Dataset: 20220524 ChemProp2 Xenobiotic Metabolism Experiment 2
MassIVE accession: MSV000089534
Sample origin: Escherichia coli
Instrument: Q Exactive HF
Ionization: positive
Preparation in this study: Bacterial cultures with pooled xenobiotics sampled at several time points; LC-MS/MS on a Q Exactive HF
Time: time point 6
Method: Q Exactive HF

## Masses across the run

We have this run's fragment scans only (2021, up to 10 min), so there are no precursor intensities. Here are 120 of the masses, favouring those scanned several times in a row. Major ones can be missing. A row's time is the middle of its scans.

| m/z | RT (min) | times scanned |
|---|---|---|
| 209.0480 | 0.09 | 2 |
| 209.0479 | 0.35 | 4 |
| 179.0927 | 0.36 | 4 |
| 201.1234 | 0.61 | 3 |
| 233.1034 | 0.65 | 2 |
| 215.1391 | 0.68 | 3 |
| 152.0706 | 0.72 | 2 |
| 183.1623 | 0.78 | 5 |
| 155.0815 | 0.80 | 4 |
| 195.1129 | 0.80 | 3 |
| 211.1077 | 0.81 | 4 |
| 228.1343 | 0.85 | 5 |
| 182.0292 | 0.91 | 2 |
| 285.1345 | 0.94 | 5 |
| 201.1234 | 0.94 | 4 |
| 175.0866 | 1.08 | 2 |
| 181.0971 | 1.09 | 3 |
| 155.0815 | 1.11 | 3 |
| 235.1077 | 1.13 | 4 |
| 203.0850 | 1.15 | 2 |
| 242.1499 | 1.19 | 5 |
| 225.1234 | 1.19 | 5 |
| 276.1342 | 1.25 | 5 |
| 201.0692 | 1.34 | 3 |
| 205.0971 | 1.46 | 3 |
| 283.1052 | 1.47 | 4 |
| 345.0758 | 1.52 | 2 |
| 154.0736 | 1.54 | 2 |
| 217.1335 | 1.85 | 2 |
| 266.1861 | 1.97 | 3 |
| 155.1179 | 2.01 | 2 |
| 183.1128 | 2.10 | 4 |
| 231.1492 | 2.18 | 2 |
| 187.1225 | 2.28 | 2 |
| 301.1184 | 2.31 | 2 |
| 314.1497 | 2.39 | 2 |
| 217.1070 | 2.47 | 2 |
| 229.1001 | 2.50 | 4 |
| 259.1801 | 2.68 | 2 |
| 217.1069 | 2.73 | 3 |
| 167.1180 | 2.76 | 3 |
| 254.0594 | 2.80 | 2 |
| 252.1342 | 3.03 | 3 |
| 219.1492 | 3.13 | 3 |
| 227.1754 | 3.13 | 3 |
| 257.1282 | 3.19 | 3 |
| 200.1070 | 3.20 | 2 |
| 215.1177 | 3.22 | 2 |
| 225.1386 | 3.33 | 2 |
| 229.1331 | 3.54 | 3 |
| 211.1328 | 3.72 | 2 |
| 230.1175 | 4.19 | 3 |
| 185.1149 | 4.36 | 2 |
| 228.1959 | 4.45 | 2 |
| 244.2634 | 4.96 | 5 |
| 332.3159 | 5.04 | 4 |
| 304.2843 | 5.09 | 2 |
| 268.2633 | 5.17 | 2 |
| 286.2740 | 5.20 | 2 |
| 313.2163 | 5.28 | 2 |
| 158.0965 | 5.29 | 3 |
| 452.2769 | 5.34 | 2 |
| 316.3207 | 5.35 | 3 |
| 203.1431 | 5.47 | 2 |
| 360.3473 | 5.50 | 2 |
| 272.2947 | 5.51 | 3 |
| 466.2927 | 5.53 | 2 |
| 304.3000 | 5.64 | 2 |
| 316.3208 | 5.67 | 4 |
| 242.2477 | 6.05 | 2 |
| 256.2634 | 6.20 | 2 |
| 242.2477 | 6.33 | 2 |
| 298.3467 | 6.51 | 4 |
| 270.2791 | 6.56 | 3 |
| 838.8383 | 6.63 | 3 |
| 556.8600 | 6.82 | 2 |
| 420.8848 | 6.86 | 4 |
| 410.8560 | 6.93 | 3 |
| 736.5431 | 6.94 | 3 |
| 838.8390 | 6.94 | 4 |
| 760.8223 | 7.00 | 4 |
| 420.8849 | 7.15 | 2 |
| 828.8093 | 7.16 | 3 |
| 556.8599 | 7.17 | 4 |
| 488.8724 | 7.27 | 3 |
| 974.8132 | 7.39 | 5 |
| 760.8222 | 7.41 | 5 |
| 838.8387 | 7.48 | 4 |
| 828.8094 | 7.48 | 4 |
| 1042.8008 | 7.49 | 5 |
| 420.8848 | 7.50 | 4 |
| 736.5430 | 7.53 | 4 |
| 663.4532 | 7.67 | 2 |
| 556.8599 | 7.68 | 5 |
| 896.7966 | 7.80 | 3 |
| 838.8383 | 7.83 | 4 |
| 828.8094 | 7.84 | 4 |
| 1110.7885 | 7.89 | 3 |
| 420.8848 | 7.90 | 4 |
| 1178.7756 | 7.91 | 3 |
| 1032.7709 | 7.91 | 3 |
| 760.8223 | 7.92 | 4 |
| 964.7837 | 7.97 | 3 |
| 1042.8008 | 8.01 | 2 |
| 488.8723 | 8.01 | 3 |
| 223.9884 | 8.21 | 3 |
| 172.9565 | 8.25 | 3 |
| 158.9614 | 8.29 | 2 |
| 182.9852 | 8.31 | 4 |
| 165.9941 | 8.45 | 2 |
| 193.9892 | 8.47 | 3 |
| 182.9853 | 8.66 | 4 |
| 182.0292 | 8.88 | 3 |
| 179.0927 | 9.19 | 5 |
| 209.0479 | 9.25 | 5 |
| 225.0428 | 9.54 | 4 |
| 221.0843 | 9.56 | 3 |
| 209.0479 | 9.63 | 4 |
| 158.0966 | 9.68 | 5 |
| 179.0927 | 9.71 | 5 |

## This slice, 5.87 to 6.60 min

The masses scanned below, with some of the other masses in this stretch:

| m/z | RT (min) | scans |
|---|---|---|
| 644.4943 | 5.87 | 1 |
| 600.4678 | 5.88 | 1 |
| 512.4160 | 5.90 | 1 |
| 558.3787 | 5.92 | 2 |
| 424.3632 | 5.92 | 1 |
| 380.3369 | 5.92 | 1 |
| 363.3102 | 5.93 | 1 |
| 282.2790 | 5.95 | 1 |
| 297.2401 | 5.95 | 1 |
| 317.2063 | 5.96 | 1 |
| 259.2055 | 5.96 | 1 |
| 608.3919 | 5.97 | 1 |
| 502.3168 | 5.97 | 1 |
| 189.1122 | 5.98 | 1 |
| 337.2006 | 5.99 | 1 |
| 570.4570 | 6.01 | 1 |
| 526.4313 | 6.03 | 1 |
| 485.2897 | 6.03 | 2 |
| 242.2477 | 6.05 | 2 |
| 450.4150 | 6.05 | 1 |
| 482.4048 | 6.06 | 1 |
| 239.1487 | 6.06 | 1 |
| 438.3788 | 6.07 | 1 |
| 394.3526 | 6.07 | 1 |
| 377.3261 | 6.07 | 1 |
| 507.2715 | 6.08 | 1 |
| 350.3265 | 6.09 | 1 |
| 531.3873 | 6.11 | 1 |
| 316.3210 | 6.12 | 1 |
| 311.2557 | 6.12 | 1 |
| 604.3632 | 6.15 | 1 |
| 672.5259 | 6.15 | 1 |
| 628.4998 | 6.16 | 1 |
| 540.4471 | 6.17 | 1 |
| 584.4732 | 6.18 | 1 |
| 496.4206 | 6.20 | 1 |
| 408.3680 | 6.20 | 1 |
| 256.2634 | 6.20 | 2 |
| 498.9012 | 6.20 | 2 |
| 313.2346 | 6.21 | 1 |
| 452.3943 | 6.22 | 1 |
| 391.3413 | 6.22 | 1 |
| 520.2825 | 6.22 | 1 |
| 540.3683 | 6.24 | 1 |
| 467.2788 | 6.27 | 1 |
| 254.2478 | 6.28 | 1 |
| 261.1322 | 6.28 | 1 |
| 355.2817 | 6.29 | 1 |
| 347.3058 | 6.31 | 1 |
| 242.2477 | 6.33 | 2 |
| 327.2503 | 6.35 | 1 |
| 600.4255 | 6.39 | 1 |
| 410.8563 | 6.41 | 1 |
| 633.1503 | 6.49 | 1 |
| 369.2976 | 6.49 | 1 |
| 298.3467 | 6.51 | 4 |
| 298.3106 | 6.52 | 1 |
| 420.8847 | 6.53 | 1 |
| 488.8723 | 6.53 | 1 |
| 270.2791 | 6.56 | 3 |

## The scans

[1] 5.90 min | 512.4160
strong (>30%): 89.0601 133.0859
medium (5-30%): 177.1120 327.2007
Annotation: Likely formula C26H54O8 ([M+NH4]+, ion C26H58NO8+). Estimated probability 0.93. Likely class: Organooxygen compounds.
Peak formulas, by exact mass: 327.2007: C14H31O8+ | 177.1120: C8H17O4+ | 133.0859: C6H13O3+ | 89.0601: C4H9O2+
Candidates for C26H54O8 [M+NH4]+, with the chance of each: Dodecylheptaglycol, CCCCCCCCCCCCOCCOCCOCCOCCOCCOCCOCCO: 32% | CCCCCCCCCCC(C)OCCOCCOCCOCCOCCOCCOCCO (in silico): 4% | other: 64%

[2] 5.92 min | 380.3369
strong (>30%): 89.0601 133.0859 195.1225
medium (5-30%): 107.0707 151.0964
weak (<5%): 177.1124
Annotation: [M+NH4]+ of C20H42O5; a weak lead is 3,6,9,12-Tetraoxatetracosan-1-ol, CCCCCCCCCCCCOCCOCCOCCOCCO or something close to it. Estimated probability 0.69.
Peak formulas, by exact mass: 195.1225: C8H19O5+ | 151.0964: C6H15O4+ | 107.0707: C4H11O3+

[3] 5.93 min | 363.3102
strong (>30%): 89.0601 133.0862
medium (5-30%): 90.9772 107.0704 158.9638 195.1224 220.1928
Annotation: Elutes with scan 2, and together they fit one molecule, C20H42O5, as [M+NH4]+ there and [M+H]+ here. That would make the ion C20H43O5+.
Peak formulas, by exact mass: 195.1224: C8H19O5+ | 107.0704: C4H11O3+

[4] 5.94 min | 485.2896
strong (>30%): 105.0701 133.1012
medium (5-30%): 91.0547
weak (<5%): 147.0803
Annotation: Level 3: C29H40O6 | [M+H]+ | CCCc1ccc(C2OC(C(O)CO)C3OC(c4ccc(CCC)cc4)OC(CCC)C3O2)cc1 or isomer. Belongs to Benzene and substituted derivatives.
Peak formulas, by exact mass: 147.0803: C10H11O+ | 133.1012: C10H13+ | 105.0701: C8H9+ | 91.0547: C7H7+

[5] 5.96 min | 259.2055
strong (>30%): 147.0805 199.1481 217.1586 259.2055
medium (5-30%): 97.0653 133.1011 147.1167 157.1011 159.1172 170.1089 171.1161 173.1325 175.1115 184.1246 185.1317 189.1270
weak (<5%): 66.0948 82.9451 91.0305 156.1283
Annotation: The ion is C18H27O+. Estimated probability 0.94.
Peak formulas, by exact mass: 259.2055: C18H27O+ precursor | 217.1586: C15H21O+ | 199.1481: C15H19+ | 189.1270: C13H17O+ | 185.1317: C14H17+ | 184.1246: C14H16+• | 175.1115: C12H15O+ | 173.1325: C13H17+ | 171.1161: C13H15+ | 159.1172: C12H15+ | 157.1011: C12H13+ | 147.1167: C11H15+ | 147.0805: C10H11O+ | 133.1011: C10H13+ | 97.0653: C6H9O+

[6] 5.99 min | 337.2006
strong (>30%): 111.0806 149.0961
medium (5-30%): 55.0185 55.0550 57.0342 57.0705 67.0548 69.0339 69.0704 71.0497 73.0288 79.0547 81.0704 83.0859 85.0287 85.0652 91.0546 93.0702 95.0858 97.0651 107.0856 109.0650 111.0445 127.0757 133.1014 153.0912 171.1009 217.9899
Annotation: Likely formula C19H28O5 ([M+H]+, ion C19H29O5+). Estimated probability 0.92.
Peak formulas, by exact mass: 171.1009: C9H15O3+ | 153.0912: C9H13O2+ | 149.0961: C10H13O+ | 133.1014: C10H13+ | 127.0757: C7H11O2+ | 111.0806: C7H11O+ | 111.0445: C6H7O2+ | 109.0650: C7H9O+ | 107.0856: C8H11+ | 97.0651: C6H9O+ | 95.0858: C7H11+ | 93.0702: C7H9+ | 91.0546: C7H7+ | 85.0652: C5H9O+ | 85.0287: C4H5O2+ | 83.0859: C6H11+ | 81.0704: C6H9+ | 79.0547: C6H7+ | 73.0288: C3H5O2+ | 71.0497: C4H7O+ | 69.0704: C5H9+ | 69.0339: C4H5O+ | 67.0548: C5H7+ | 57.0705: C4H9+ | 57.0342: C3H5O+ | 55.0550: C4H7+ | 55.0185: C3H3O+

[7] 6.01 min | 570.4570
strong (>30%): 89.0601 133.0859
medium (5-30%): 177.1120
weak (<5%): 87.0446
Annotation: Likely formula C29H60O9 ([M+NH4]+, ion C29H64NO9+). Estimated probability 0.96. Likely class: Organooxygen compounds.
Peak formulas, by exact mass: 177.1120: C8H17O4+ | 133.0859: C6H13O3+ | 89.0601: C4H9O2+ | 87.0446: C4H7O2+
Candidates for C29H60O9 [M+NH4]+, with the chance of each: CCCCCCCCCCCC(C)OCCOCCOCCOCCOCCOCCOCCOCCO: 26% | CCCCCCCCCCCCCOCCOCCOCCOCCOCCOCCOCCOCCO: 14% | CCCCCCCCCCC(CC)OCCOCCOCCOCCOCCOCCOCCOCCO (in silico): 4% | CCCCCCC(CCCCCC)OCCOCCOCCOCCOCCOCCOCCOCCO (in silico): 3% | other: 53%

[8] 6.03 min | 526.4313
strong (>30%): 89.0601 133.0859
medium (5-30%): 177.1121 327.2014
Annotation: Likely formula C27H56O8 ([M+NH4]+, ion C27H60NO8+). Estimated probability 0.98. Likely class: Organooxygen compounds.
Peak formulas, by exact mass: 327.2014: C14H31O8+
Candidates for C27H56O8 [M+NH4]+, with the chance of each: CCCCCCCCCCCCCOCCOCCOCCOCCOCCOCCOCCO: 19% | CCCCCCCCCCCC(C)OCCOCCOCCOCCOCCOCCOCCO (in silico): 10% | other: 71%

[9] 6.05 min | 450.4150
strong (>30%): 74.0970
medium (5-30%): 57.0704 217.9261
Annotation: By mass alone: 74.0970 C4H12N+, 57.0704 C4H9+.

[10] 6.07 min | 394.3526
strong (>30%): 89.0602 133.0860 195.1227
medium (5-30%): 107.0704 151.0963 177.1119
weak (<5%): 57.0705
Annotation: Likely formula C21H44O5 ([M+NH4]+, ion C21H48NO5+). Estimated probability 0.98. Likely class: Organooxygen compounds.
Peak formulas, by exact mass: 195.1227: C8H19O5+ | 151.0963: C6H15O4+ | 107.0704: C4H11O3+ | 57.0705: C4H9+
Candidates for C21H44O5 [M+NH4]+, with the chance of each: 2-[2-[2-(2-tridecoxyethoxy)ethoxy]ethoxy]ethanol, CCCCCCCCCCCCCOCCOCCOCCOCCO: 13% | 2-[2-[2-(2-tridecan-7-yloxyethoxy)ethoxy]ethoxy]ethanol, CCCCCCC(CCCCCC)OCCOCCOCCOCCO: 6% | CCCCCCCCCCCC(C)OCCOCCOCCOCCO (in silico): 4% | other: 77%

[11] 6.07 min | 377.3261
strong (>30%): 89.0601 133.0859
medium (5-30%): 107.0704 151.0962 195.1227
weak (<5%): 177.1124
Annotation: Elutes with scan 10, and the two masses fit one molecule, C21H44O5, as [M+NH4]+ there and [M+H]+ here. [M+H]+ of C21H44O5; a weak lead is 2-[2-[2-(2-tridecoxyethoxy)ethoxy]ethoxy]ethanol, CCCCCCCCCCCCCOCCOCCOCCOCCO or something close to it. Estimated probability 0.57. Likely class: Organooxygen compounds.
Peak formulas, by exact mass: 195.1227: C8H19O5+ | 151.0962: C6H15O4+ | 107.0704: C4H11O3+

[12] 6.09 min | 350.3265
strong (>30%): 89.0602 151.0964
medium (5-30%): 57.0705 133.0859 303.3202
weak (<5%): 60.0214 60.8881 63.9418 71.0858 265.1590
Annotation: Likely formula C19H40O4 ([M+NH4]+, ion C19H44NO4+). Estimated probability 0.93. Likely class: Organooxygen compounds.
Peak formulas, by exact mass: 151.0964: C6H15O4+ | 71.0858: C5H11+ | 57.0705: C4H9+
Candidates for C19H40O4 [M+NH4]+, with the chance of each: 2-[2-(2-tridecoxyethoxy)ethoxy]ethanol, CCCCCCCCCCCCCOCCOCCOCCO: 50% | 2-[2-(2-tridecan-2-yloxyethoxy)ethoxy]ethanol, CCCCCCCCCCCC(C)OCCOCCOCCO: 9% | other: 41%

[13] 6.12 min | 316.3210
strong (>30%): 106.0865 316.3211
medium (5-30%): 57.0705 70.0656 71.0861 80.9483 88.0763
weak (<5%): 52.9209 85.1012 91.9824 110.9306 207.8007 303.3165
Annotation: The ion is C19H42NO2+. Estimated probability 1.00.
Peak formulas, by exact mass: 316.3211: C19H42NO2+ precursor | 85.1012: C6H13+ | 71.0861: C5H11+ | 57.0705: C4H9+

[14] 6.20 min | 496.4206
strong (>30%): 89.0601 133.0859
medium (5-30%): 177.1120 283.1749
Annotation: Likely formula C26H54O7 ([M+NH4]+, ion C26H58NO7+). Estimated probability 0.91.
Peak formulas, by exact mass: 283.1749: C12H27O7+

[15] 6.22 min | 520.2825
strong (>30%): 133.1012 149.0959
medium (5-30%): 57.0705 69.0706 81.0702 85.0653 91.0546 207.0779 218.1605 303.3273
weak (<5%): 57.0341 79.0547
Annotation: By mass alone: 149.0959 C10H13O+, 133.1012 C10H13+, 91.0546 C7H7+, 85.0653 C5H9O+, 81.0702 C6H9+, 57.0705 C4H9+. Formula candidates: C28H43NO6P+ 0.30.

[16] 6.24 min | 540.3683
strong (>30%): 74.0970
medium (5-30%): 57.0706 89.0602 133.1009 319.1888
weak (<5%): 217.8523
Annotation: Ion formula probably C33H50NO5+. This spectrum alone may not be enough to confirm it. Estimated probability 0.68.
Peak formulas, by exact mass: 133.1009: C10H13+ | 74.0970: C4H12N+ | 57.0706: C4H9+
Candidates for C33H49NO5 [M+H]+, with the chance of each: Phe-DCA, CC(CCC(=O)NC(Cc1ccccc1)C(=O)O)C1CCC2C3CCC4CC(O)CCC4(C)C3CC(O)C12C: 14% | other: 86%

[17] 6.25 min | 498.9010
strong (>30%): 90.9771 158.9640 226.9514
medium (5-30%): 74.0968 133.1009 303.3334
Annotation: Reads as salt cluster ion. Estimated probability 0.96.

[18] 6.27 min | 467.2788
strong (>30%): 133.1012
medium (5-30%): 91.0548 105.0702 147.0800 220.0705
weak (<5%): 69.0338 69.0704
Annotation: Ion formula probably C29H39O5+. Estimated probability 0.54.
Peak formulas, by exact mass: 147.0800: C10H11O+ | 133.1012: C10H13+ | 105.0702: C8H9+ | 91.0548: C7H7+ | 69.0704: C5H9+ | 69.0338: C4H5O+
Candidates for C29H40O6 [M+H-H2O]+, with the chance of each: CCCc1ccc(C2OC(C(O)CO)C3OC(c4ccc(CCC)cc4)OC(CCC)C3O2)cc1: 23% | other: 77%

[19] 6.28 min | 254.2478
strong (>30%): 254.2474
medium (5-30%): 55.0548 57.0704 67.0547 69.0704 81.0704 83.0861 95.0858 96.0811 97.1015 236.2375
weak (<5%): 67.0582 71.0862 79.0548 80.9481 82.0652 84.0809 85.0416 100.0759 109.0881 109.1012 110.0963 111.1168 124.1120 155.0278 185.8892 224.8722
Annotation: Likely formula C16H31NO ([M+H]+, ion C16H32NO+). Estimated probability 0.75.
Peak formulas, by exact mass: 254.2474: C16H32NO+ precursor | 236.2375: C16H30N+ | 124.1120: C8H14N+ | 111.1168: C8H15+ | 110.0963: C7H12N+ | 109.1012: C8H13+ | 100.0759: C5H10NO+ | 97.1015: C7H13+ | 96.0811: C6H10N+ | 95.0858: C7H11+ | 84.0809: C5H10N+ | 83.0861: C6H11+ | 82.0652: C5H8N+ | 81.0704: C6H9+ | 79.0548: C6H7+ | 71.0862: C5H11+ | 69.0704: C5H9+ | 67.0547: C5H7+ | 57.0704: C4H9+ | 55.0548: C4H7+

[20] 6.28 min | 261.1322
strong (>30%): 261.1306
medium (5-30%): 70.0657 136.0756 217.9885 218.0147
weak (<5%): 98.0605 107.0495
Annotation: By mass alone: 136.0756 C8H10NO+, 107.0495 C7H7O+, 98.0605 C5H8NO+, 70.0657 C4H8N+. Commonly read as 136.0756 (tyrosine immonium), 70.0657 (proline immonium), though other structures fit.

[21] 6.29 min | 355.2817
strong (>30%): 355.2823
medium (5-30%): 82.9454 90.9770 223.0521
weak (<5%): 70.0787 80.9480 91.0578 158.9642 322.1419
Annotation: Ion formula probably C19H40NaO4+. Another ion of the same compound would help confirm this.

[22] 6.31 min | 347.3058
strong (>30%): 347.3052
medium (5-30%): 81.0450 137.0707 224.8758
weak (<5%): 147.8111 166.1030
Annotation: Ion formula probably C22H39N2O+. Estimated probability 0.89.
Peak formulas, by exact mass: 347.3052: C22H39N2O+ precursor | 137.0707: C7H9N2O+ | 81.0450: C4H5N2+

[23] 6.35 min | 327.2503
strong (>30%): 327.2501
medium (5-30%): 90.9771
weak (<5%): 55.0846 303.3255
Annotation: The ion is C17H36NaO4+. Another ion of the same compound would help confirm this.

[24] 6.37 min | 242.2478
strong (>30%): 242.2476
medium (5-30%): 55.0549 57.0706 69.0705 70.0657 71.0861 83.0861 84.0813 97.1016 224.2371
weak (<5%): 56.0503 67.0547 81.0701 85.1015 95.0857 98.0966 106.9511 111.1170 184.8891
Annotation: Likely formula C15H31NO ([M+H]+, ion C15H32NO+). Estimated probability 0.93.
Peak formulas, by exact mass: 242.2476: C15H32NO+ precursor | 224.2371: C15H30N+ | 111.1170: C8H15+ | 98.0966: C6H12N+ | 97.1016: C7H13+ | 95.0857: C7H11+ | 85.1015: C6H13+ | 84.0813: C5H10N+ | 83.0861: C6H11+ | 81.0701: C6H9+ | 71.0861: C5H11+ | 70.0657: C4H8N+ | 69.0705: C5H9+ | 67.0547: C5H7+ | 57.0706: C4H9+ | 56.0503: C3H6N+ | 55.0549: C4H7+

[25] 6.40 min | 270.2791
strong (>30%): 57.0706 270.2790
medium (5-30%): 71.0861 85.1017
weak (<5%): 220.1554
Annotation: The ion is C17H36NO+. Estimated probability 1.00.
Peak formulas, by exact mass: 270.2790: C17H36NO+ precursor | 85.1017: C6H13+ | 71.0861: C5H11+ | 57.0706: C4H9+

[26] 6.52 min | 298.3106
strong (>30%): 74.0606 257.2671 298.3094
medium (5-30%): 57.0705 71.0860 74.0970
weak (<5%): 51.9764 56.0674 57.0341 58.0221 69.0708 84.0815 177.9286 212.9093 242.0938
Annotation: Likely formula C19H39NO ([M+H]+, ion C19H40NO+). Estimated probability 0.95.
Peak formulas, by exact mass: 298.3094: C19H40NO+ precursor | 84.0815: C5H10N+ | 74.0970: C4H12N+ | 74.0606: C3H8NO+ | 71.0860: C5H11+ | 69.0708: C5H9+ | 57.0705: C4H9+ | 57.0341: C3H5O+

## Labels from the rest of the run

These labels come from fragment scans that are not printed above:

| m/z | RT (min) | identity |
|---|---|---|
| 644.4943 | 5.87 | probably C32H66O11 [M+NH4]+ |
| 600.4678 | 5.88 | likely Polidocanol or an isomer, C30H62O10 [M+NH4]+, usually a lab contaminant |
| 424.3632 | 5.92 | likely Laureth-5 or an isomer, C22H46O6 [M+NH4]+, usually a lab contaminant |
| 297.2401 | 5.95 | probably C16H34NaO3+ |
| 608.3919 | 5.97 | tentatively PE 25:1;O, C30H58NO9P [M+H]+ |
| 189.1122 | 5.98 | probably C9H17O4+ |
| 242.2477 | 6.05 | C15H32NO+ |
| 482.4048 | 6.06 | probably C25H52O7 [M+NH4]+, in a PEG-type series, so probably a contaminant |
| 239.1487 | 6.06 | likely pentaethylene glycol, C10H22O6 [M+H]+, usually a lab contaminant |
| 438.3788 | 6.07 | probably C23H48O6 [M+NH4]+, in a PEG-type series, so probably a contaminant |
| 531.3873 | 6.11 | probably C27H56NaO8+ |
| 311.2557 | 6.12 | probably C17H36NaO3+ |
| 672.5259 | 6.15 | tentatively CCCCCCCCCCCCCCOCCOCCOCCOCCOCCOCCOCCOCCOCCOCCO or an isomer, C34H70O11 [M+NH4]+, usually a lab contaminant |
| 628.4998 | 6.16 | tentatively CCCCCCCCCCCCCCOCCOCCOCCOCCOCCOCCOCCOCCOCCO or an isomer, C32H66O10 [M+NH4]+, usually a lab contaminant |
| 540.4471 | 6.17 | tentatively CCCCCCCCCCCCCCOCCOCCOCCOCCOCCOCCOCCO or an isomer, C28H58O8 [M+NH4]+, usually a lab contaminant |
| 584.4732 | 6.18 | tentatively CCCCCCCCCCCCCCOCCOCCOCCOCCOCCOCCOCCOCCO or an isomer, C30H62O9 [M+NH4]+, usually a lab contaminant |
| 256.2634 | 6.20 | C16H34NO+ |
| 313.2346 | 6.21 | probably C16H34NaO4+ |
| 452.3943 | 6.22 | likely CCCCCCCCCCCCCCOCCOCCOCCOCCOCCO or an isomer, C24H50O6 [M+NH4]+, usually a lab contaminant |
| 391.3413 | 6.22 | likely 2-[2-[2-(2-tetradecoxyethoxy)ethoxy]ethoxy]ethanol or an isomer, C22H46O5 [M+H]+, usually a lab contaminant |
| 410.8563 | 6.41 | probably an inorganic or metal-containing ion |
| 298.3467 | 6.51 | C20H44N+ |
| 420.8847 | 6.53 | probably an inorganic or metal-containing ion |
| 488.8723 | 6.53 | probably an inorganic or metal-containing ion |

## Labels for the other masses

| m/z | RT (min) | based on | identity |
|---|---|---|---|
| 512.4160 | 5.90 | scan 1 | probably C26H54O8 [M+NH4]+ |
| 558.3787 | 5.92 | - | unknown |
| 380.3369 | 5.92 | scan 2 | tentatively 3,6,9,12-Tetraoxatetracosan-1-ol or an isomer, C20H42O5 [M+NH4]+, usually a lab contaminant |
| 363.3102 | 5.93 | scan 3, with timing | probably [M+H]+ of the molecule that gives 380.3369 (tentatively 3,6,9,12-Tetraoxatetracosan-1-ol or an isomer), usually a lab contaminant |
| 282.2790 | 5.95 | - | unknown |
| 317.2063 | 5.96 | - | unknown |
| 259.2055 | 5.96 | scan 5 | C18H27O+ |
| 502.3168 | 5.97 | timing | probably [M+NH4]+ of the molecule that gives 485.2897 (C29H40O6) |
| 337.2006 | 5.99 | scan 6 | probably C19H28O5 [M+H]+ |
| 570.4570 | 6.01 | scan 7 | probably C29H60O9 [M+NH4]+, in a PEG-type series, so probably a contaminant |
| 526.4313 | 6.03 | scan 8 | probably C27H56O8 [M+NH4]+, in a PEG-type series, so probably a contaminant |
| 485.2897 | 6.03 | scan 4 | tentatively CCCc1ccc(C2OC(C(O)CO)C3OC(c4ccc(CCC)cc4)OC(CCC)C3O2)cc1 or an isomer, C29H40O6 [M+H]+ |
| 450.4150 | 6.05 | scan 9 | unknown |
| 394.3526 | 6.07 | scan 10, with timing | probably [M+NH4]+ of the molecule that gives 377.3261 (C21H44O5), usually a lab contaminant |
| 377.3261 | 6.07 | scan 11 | tentatively 2-[2-[2-(2-tridecoxyethoxy)ethoxy]ethoxy]ethanol or an isomer, C21H44O5 [M+H]+, usually a lab contaminant |
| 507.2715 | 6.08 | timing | probably [M+Na]+ of the molecule that gives 485.2897 (C29H40O6) |
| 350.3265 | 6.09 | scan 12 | probably C19H40O4 [M+NH4]+, in a PEG-type series, so probably a contaminant |
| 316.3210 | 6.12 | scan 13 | C19H42NO2+ |
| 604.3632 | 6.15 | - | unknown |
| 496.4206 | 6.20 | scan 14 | probably C26H54O7 [M+NH4]+, in a PEG-type series, so probably a contaminant |
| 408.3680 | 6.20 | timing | probably [M+NH4]+ of the molecule that gives 391.3413 (C22H46O5), usually a lab contaminant |
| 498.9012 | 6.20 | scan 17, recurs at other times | probably a salt cluster ion (perhaps background, or a peak's tail) |
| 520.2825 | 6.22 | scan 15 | unknown |
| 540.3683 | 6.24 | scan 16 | tentatively C33H50NO5+ |
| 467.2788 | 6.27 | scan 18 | tentatively C29H39O5+ |
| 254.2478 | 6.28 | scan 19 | probably C16H31NO [M+H]+ |
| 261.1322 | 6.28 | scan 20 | unknown |
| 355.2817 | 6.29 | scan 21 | tentatively C19H40NaO4+ |
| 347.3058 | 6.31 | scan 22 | tentatively C22H39N2O+ |
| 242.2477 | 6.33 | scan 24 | probably C15H31NO [M+H]+ |
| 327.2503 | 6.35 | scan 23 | probably C17H36NaO4+ |
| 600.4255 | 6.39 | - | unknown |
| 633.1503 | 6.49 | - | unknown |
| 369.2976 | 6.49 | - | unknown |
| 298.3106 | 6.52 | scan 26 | probably C19H39NO [M+H]+ |
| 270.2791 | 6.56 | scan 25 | C17H36NO+ |

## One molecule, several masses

- At 5.92 min, 2 masses probably come from one molecule, tentatively 3,6,9,12-Tetraoxatetracosan-1-ol or an isomer (C20H42O5), usually a lab contaminant: 380.3369 [M+NH4]+ and 363.3102 [M+H]+.
- At 6.03 min, 3 masses probably come from one molecule, tentatively CCCc1ccc(C2OC(C(O)CO)C3OC(c4ccc(CCC)cc4)OC(CCC)C3O2)cc1 or an isomer (C29H40O6): 485.2897 [M+H]+, 507.2715 [M+Na]+ and 502.3168 [M+NH4]+.
- At 6.07 min, 2 masses probably come from one molecule, tentatively 2-[2-[2-(2-tridecoxyethoxy)ethoxy]ethoxy]ethanol or an isomer (C21H44O5), usually a lab contaminant: 377.3261 [M+H]+ and 394.3526 [M+NH4]+.
- At 6.22 min, 2 masses probably come from one molecule, likely 2-[2-[2-(2-tetradecoxyethoxy)ethoxy]ethoxy]ethanol or an isomer (C22H46O5), usually a lab contaminant: 391.3413 [M+H]+ and 408.3680 [M+NH4]+.